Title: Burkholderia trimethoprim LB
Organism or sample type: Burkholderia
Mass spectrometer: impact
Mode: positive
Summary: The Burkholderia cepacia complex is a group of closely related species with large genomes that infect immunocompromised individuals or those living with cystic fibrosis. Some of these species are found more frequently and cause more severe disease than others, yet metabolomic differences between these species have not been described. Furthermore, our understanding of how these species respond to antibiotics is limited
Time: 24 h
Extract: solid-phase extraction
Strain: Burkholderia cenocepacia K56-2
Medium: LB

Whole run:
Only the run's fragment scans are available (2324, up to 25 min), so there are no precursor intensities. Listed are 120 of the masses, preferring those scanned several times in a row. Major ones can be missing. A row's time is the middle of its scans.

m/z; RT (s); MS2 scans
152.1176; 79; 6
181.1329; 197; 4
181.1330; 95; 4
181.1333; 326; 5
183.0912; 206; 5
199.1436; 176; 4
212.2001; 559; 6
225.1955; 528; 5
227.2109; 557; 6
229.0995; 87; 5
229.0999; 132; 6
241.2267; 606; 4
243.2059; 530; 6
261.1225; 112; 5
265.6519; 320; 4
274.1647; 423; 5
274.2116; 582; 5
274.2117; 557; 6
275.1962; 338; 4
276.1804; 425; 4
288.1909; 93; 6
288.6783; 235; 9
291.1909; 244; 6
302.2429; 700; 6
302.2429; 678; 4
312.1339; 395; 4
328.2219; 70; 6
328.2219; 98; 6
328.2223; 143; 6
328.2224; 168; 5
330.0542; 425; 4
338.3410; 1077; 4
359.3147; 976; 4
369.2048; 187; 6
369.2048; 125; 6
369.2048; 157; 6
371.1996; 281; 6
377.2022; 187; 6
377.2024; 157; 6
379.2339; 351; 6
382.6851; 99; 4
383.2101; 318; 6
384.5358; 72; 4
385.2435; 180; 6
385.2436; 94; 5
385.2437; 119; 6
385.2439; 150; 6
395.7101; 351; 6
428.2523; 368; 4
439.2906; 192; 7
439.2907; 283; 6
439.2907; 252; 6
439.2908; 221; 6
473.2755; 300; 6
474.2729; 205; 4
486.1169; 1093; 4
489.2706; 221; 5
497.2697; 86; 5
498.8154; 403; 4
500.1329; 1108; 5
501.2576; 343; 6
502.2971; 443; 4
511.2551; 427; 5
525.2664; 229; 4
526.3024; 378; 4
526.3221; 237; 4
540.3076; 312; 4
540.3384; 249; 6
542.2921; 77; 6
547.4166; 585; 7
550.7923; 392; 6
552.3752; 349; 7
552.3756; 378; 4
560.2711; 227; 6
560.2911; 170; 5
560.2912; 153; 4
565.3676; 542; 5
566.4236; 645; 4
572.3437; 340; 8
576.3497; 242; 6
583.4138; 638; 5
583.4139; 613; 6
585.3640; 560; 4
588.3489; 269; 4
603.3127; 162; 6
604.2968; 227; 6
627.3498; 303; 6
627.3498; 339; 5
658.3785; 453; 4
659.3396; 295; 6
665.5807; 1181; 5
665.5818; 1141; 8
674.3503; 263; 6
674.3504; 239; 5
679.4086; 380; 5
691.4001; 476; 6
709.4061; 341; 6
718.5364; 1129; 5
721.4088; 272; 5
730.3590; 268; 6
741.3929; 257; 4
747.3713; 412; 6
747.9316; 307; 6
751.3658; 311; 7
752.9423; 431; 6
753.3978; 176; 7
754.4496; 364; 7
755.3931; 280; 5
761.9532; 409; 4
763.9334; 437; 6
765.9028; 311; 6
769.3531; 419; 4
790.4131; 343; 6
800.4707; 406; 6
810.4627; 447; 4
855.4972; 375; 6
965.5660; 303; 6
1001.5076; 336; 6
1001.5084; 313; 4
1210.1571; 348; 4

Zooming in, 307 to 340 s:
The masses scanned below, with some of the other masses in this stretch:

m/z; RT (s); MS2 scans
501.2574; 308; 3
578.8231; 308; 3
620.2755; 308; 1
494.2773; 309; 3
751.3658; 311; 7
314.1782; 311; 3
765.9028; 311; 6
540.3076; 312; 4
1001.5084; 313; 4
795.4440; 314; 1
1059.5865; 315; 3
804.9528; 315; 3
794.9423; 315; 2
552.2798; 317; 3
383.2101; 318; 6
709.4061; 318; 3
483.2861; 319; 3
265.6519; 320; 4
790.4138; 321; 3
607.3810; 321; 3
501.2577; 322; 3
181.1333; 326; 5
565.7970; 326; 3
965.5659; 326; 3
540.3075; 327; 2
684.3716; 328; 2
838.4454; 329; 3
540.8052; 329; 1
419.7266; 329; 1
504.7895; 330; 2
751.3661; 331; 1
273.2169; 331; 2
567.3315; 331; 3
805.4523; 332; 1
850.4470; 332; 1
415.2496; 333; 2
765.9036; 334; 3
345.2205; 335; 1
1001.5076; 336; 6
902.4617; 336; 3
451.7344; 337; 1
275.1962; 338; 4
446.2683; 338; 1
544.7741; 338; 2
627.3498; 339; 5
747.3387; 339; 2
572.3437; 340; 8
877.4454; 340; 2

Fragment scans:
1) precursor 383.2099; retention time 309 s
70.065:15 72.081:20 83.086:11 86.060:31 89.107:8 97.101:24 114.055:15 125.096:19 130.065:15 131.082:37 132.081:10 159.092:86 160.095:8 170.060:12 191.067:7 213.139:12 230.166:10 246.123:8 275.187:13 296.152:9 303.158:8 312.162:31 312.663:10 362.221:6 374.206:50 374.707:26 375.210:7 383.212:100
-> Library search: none. Formula: undetermined. Low-mass fragments fit 159.092 C10H11N2+, 132.081 C9H10N+, 131.082 C5H11N2O2+, 130.065 C9H8N+, 125.096 C8H13O+, 114.055 C5H8NO2+, 97.101 C7H13+, 89.107 C4H13N2+, 86.060 C4H8NO+, 83.086 C6H11+, 72.081 C4H10N+, 70.065 C4H8N+. Often a marker: 159.092 (tryptophan immonium), 130.065 (indole methylene), 70.065 (proline immonium); isomers are possible.

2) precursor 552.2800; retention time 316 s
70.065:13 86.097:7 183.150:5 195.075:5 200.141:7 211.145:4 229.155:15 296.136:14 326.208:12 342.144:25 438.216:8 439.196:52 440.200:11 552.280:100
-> Ion C27H39N5NaO6+, likely [M+Na]+ of C27H39N5O6; structure open. This scan alone may not settle the call. Confidence 0.79.
Structure candidates for C27H39N5O6 [M+Na]+, most likely first:
CC(C)CC(NC(=O)C1CCCN1C(=O)C(Cc1ccccc1)NC(=O)C1CCCN1C(=O)CN)C(=O)O 0.04
CCC(C)C(NC(=O)C1CCCN1C(=O)C(Cc1ccccc1)NC(=O)C1CCCN1C(=O)CN)C(=O)O 0.04
CCC(C)C(NC(=O)C1CCCN1C(=O)C(Cc1ccccc1)NC(=O)CNC(=O)C1CCCN1)C(=O)O (in silico) 0.04
none of these 0.88
Peaks:
552.280 = C27H39N5NaO6+ precursor
342.144 = C18H20N3O4+
296.136 = C15H19N3NaO2+
200.141 = C12H19NNa+
183.150 = C10H19N2O+
86.097 = C5H12N+
70.065 = C4H8N+

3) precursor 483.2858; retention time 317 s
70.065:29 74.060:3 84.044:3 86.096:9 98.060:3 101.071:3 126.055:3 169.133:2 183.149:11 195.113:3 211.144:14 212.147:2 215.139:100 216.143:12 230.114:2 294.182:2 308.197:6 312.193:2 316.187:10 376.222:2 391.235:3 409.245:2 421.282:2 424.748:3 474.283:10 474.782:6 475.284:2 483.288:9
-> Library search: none. Formula: undetermined. Low-mass fragments fit 86.096 C5H12N+, 70.065 C4H8N+. Often a marker: 70.065 (proline immonium); isomers are possible.

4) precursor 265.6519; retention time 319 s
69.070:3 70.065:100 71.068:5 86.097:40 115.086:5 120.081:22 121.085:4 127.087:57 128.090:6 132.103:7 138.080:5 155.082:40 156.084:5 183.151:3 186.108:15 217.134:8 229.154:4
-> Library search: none. Formula: undetermined.

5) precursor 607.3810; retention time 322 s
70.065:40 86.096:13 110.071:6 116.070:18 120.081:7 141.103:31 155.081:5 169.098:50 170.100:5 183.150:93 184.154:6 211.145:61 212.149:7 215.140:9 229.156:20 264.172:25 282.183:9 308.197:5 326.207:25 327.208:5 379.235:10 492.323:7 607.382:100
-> Ion C30H51N6O7+, likely [M+H]+ of C30H50N6O7; structure open. Confidence 0.98. Class: Polypeptides.
Peaks:
607.382 = C30H51N6O7+ precursor
379.235 = C21H33NO5+•
326.207 = C16H28N3O4+
308.197 = C16H26N3O3+
264.172 = C16H24O3+•
183.150 = C10H19N2O+
155.081 = C7H11N2O2+
141.103 = C7H13N2O+
120.081 = C8H10N+
116.070 = C5H10NO2+
110.071 = C5H8N3+
86.096 = C5H12N+
70.065 = C4H8N+

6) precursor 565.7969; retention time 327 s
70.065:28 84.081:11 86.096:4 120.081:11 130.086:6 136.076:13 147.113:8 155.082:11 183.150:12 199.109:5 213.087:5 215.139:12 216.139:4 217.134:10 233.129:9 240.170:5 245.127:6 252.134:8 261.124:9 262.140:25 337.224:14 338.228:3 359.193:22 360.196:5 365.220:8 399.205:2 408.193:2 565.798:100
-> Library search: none. Formula: undetermined. Low-mass fragments fit 147.113 C6H15N2O2+, 136.076 C8H10NO+, 130.086 C6H12NO2+, 120.081 C8H10N+, 86.096 C5H12N+, 84.081 C5H10N+, 70.065 C4H8N+. Often a marker: 136.076 (tyrosine immonium), 120.081 (phenylalanine immonium), 84.081 (lysine or pipecolate immonium); isomers are possible.

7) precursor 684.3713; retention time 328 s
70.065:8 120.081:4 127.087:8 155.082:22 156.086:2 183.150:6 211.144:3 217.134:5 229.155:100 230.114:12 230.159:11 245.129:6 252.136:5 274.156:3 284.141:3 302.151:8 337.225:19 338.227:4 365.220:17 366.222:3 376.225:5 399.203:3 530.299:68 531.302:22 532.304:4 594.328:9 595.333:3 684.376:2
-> Ion C34H50N7O8+, likely [M+H]+ of C34H49N7O8; structure open. Confidence 0.89.
Peaks:
684.376 = C34H50N7O8+ precursor
594.328 = C32H44N5O6+
245.129 = C14H17N2O2+
230.114 = C10H12N7+
229.155 = C11H21N2O3+
183.150 = C10H19N2O+
155.082 = C7H11N2O2+
127.087 = C6H11N2O+
120.081 = C8H10N+
70.065 = C4H8N+

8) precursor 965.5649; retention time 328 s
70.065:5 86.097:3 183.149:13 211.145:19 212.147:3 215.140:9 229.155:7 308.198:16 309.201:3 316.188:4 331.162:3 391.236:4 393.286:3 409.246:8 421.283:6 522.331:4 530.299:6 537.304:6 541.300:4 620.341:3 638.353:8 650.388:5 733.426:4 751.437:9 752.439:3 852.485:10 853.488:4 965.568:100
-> [M+H]+ of C45H76N10O13; a weak lead is CCC(C)C(N)C(=O)N1CCCC1C(=O)N1CCCC1C(=O)NC(CC(C)C)C(=O)NC(C(=O)NC(CCC(N)=O)C(=O)NC(C(=O)N1CCCC1C(=O)NC(C(=O)O)C(C)C)C(C)O)C(C)O or something close to it. Confidence 0.51. Class: Polypeptides.
Peaks:
965.568 = C45H77N10O13+ precursor
852.485 = C44H66N7O10+
393.286 = C21H37N4O3+
316.188 = C15H22N7O+
229.155 = C11H21N2O3+
215.140 = C10H19N2O3+
211.145 = C11H19N2O2+
183.149 = C10H19N2O+
86.097 = C5H12N+
70.065 = C4H8N+

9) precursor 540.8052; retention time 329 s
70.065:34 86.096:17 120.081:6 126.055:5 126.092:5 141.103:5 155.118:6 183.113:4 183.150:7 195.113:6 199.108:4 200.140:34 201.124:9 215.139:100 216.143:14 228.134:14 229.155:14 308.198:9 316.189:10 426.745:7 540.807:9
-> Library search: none. Formula: undetermined. Low-mass fragments fit 120.081 C8H10N+, 86.096 C5H12N+, 70.065 C4H8N+. Often a marker: 86.096 (leucine or isoleucine immonium), 70.065 (proline immonium); isomers are possible.

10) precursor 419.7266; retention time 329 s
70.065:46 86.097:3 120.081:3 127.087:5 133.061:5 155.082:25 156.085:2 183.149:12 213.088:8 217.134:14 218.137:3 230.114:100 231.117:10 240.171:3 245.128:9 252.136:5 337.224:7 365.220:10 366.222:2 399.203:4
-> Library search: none. Formula: undetermined. Low-mass fragments fit 127.087 C6H11N2O+, 70.065 C4H8N+. Often a marker: 70.065 (proline immonium); isomers are possible.

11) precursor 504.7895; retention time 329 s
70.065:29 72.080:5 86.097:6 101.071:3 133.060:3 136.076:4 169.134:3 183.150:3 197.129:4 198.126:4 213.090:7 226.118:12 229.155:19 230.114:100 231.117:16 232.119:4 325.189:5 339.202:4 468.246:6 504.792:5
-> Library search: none. Formula: undetermined. Low-mass fragments fit 86.097 C5H12N+, 72.080 C4H10N+, 70.065 C4H8N+. Often a marker: 70.065 (proline immonium); isomers are possible.

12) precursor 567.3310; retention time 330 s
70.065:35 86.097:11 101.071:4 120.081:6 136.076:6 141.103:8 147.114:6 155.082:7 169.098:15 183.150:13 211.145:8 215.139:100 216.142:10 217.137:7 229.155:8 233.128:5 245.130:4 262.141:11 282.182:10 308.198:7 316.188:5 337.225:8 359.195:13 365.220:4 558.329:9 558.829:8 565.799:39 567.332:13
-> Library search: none. Formula: undetermined. Low-mass fragments fit 141.103 C7H13N2O+, 136.076 C8H10NO+, 120.081 C8H10N+, 86.097 C5H12N+, 70.065 C4H8N+. Often a marker: 70.065 (proline immonium); isomers are possible.

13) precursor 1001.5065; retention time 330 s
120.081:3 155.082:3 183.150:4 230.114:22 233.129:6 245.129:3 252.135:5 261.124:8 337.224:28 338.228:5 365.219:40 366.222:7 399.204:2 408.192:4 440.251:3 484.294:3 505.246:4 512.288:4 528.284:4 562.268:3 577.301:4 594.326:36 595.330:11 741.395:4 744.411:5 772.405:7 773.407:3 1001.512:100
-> [M+H]+ of C50H68N10O12; a weak lead is CCC(C)C(NC(=O)C1CCCN1C(=O)CNC(=O)C1CCCN1C(=O)C(Cc1ccccc1)NC(=O)C1CCCN1C(=O)C(N)Cc1ccc(O)cc1)C(=O)N1CCCC1C(=O)NC(CC(N)=O)C(=O)O or something close to it. Confidence 0.51. Class: Carboxylic acids and derivatives.
Structure candidates for C50H68N10O12 [M+H]+, most likely first:
CCC(C)C(NC(=O)C1CCCN1C(=O)CNC(=O)C1CCCN1C(=O)C(Cc1ccccc1)NC(=O)C1CCCN1C(=O)C(N)Cc1ccc(O)cc1)C(=O)N1CCCC1C(=O)NC(CC(N)=O)C(=O)O 0.38
none of these 0.62
Peaks:
1001.512 = C50H69N10O12+ precursor
261.124 = C14H17N2O3+
252.135 = C12H18N3O3+
245.129 = C14H17N2O2+
183.150 = C10H19N2O+
155.082 = C7H11N2O2+
120.081 = C8H10N+

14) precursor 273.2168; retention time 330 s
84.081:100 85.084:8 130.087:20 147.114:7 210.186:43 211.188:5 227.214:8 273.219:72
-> C14H28N2O3, seen as [M+H]+. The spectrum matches Lys-C8:0, CCCCCCCC(=O)NC(CCCCN)C(=O)O (MSI level 2).
Peaks:
273.219 = C14H29N2O3+ precursor
210.186 = C13H24NO+
130.087 = C6H12NO2+
84.081 = C5H10N+

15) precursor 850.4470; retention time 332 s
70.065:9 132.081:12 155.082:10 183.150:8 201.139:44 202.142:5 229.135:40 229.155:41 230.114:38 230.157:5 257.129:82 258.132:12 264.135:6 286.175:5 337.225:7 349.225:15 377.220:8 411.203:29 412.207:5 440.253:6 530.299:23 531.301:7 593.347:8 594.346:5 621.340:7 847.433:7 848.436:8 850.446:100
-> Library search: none. Formula: undetermined. Low-mass fragments fit 155.082 C7H11N2O2+, 132.081 C9H10N+, 70.065 C4H8N+.

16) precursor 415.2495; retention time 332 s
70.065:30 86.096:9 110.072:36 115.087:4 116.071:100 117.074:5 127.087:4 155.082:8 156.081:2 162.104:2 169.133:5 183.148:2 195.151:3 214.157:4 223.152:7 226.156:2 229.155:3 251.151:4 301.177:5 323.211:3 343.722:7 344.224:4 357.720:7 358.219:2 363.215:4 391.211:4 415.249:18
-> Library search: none. Formula: undetermined. Low-mass fragments fit 116.071 C5H10NO2+, 86.096 C5H12N+, 70.065 C4H8N+. Often a marker: 70.065 (proline immonium); isomers are possible.

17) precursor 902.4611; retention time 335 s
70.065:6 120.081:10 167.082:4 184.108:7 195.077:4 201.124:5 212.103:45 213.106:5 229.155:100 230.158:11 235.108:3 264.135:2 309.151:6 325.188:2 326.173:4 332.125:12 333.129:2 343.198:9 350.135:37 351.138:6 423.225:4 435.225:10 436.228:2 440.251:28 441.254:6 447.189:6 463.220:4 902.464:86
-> [M+H]+ of C42H63N9O13; a weak lead is CCC(C)C(NC(=O)C1CCCN1C(=O)C(CC(N)=O)NC(=O)C1CCCN1C(=O)C(NC(=O)C(CC(=O)O)NC(=O)C(CO)NC(=O)C(N)Cc1ccccc1)C(C)CC)C(=O)O or something close to it. Confidence 0.50. Class: Peptidomimetics.
Structure candidates for C42H63N9O13 [M+H]+, most likely first:
CCC(C)C(NC(=O)C1CCCN1C(=O)C(CC(N)=O)NC(=O)C1CCCN1C(=O)C(NC(=O)C(CC(=O)O)NC(=O)C(CO)NC(=O)C(N)Cc1ccccc1)C(C)CC)C(=O)O 0.15
none of these 0.85
Peaks:
902.464 = C42H64N9O13+ precursor
309.151 = C9H21N6O6+
229.155 = C11H21N2O3+
212.103 = C9H14N3O3+
201.124 = C9H17N2O3+
184.108 = C8H14N3O2+
167.082 = C8H11N2O2+
120.081 = C8H10N+
70.065 = C4H8N+

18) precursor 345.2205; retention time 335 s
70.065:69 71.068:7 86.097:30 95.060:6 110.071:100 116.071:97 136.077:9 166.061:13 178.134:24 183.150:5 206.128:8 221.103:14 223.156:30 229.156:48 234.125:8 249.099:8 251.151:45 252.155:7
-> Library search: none. Formula: undetermined. Low-mass fragments fit 116.071 C5H10NO2+, 95.060 C5H7N2+, 86.097 C5H12N+, 70.065 C4H8N+. Often a marker: 86.097 (leucine or isoleucine immonium), 70.065 (proline immonium); isomers are possible.

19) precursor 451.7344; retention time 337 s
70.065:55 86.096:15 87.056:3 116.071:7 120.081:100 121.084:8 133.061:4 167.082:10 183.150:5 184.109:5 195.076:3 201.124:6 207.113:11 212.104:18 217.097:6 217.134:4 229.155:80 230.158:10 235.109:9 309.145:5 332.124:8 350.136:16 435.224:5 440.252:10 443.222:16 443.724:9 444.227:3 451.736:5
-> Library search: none. Formula: undetermined. Low-mass fragments fit 120.081 C8H10N+, 116.071 C5H10NO2+, 86.096 C5H12N+, 70.065 C4H8N+. Often a marker: 120.081 (phenylalanine immonium), 70.065 (proline immonium); isomers are possible.

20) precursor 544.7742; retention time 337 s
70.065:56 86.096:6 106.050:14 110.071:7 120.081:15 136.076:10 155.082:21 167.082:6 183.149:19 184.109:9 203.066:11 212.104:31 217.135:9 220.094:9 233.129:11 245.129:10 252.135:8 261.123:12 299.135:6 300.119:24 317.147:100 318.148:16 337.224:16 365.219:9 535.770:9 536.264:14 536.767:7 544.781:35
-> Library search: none. Formula: undetermined. Low-mass fragments fit 136.076 C8H10NO+, 120.081 C8H10N+, 110.071 C5H8N3+, 106.050 C3H8NO3+, 86.096 C5H12N+, 70.065 C4H8N+. Often a marker: 120.081 (phenylalanine immonium), 70.065 (proline immonium); isomers are possible.

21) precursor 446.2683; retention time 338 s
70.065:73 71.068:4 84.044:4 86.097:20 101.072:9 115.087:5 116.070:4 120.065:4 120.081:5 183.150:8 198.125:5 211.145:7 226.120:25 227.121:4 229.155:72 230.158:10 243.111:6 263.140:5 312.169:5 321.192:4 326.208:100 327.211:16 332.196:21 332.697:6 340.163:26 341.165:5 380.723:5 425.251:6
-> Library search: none. Formula: undetermined. Low-mass fragments fit 86.097 C5H12N+, 70.065 C4H8N+. Often a marker: 86.097 (leucine or isoleucine immonium), 70.065 (proline immonium); isomers are possible.

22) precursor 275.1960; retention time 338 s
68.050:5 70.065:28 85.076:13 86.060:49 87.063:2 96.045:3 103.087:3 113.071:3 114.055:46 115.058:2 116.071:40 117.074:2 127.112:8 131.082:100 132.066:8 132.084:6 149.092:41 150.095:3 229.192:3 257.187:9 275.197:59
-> Ion C13H27N2O4+, likely [M+H]+ of C13H26N2O4; structure open. Confidence 1.00. Class: Carboxylic acids and derivatives.
Structure candidates for C13H26N2O4 [M+H]+, most likely first:
CCCCCCCC(=O)N(O)CCCC(N)C(=O)O (in silico) 0.13
none of these 0.87
Peaks:
275.197 = C13H27N2O4+ precursor
257.187 = C13H25N2O3+
149.092 = C5H13N2O3+
132.066 = C5H10NO3+
131.082 = C5H11N2O2+
127.112 = C8H15O+
116.071 = C5H10NO2+
114.055 = C5H8NO2+
86.060 = C4H8NO+
85.076 = C4H9N2+
70.065 = C4H8N+
68.050 = C4H6N+

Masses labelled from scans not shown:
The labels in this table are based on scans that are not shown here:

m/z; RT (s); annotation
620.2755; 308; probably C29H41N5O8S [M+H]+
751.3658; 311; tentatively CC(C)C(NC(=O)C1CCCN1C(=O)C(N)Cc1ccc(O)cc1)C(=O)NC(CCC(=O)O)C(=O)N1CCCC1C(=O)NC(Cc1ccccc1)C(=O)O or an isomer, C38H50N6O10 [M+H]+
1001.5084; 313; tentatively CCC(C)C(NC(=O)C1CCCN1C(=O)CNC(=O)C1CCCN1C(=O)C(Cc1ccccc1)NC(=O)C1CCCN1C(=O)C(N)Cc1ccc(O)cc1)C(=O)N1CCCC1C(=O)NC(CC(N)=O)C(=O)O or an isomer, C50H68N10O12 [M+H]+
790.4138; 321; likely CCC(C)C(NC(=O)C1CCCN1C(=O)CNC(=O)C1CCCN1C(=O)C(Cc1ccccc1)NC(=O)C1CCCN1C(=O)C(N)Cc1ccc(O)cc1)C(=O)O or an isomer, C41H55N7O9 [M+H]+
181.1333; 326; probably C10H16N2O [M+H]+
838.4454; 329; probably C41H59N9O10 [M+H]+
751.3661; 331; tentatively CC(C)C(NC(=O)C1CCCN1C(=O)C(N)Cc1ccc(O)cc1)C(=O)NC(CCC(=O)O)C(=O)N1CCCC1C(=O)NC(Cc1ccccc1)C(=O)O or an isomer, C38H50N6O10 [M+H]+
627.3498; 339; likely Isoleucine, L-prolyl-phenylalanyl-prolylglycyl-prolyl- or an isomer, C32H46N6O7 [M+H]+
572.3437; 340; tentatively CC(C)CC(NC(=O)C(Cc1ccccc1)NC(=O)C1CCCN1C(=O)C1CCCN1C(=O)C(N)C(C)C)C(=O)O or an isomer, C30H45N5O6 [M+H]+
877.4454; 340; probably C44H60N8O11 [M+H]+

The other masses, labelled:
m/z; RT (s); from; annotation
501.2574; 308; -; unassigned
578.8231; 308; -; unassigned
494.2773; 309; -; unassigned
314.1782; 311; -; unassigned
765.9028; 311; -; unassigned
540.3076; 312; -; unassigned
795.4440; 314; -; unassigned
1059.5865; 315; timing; probably [2M+H]+ of the molecule that gives 552.2798 (C27H39N5O6)
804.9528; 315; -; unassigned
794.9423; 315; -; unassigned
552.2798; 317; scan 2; probably C27H39N5O6 [M+Na]+
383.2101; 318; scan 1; unassigned
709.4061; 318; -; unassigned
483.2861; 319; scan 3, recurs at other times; unassigned (perhaps background, or a peak's tail)
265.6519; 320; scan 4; unassigned
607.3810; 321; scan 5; probably C30H50N6O7 [M+H]+
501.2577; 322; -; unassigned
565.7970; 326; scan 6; unassigned
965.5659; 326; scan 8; tentatively CCC(C)C(N)C(=O)N1CCCC1C(=O)N1CCCC1C(=O)NC(CC(C)C)C(=O)NC(C(=O)NC(CCC(N)=O)C(=O)NC(C(=O)N1CCCC1C(=O)NC(C(=O)O)C(C)C)C(C)O)C(C)O or an isomer, C45H76N10O13 [M+H]+
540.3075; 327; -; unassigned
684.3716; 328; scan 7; probably C34H49N7O8 [M+H]+
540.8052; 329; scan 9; unassigned
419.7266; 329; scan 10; unassigned
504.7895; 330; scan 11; unassigned
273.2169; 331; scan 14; putatively Lys-C8:0, C14H28N2O3 [M+H]+
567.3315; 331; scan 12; unassigned
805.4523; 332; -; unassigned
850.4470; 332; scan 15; unassigned
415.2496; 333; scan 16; unassigned
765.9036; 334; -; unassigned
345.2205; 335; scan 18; unassigned
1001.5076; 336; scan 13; tentatively CCC(C)C(NC(=O)C1CCCN1C(=O)CNC(=O)C1CCCN1C(=O)C(Cc1ccccc1)NC(=O)C1CCCN1C(=O)C(N)Cc1ccc(O)cc1)C(=O)N1CCCC1C(=O)NC(CC(N)=O)C(=O)O or an isomer, C50H68N10O12 [M+H]+
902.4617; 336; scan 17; tentatively CCC(C)C(NC(=O)C1CCCN1C(=O)C(CC(N)=O)NC(=O)C1CCCN1C(=O)C(NC(=O)C(CC(=O)O)NC(=O)C(CO)NC(=O)C(N)Cc1ccccc1)C(C)CC)C(=O)O or an isomer, C42H63N9O13 [M+H]+
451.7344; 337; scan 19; unassigned
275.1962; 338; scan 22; probably C13H26N2O4 [M+H]+
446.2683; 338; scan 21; unassigned
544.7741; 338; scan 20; unassigned
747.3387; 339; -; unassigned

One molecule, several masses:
- At 317 s, 2 masses probably come from one molecule, C27H39N5O6: 552.2798 [M+Na]+ and 1059.5865 [2M+H]+.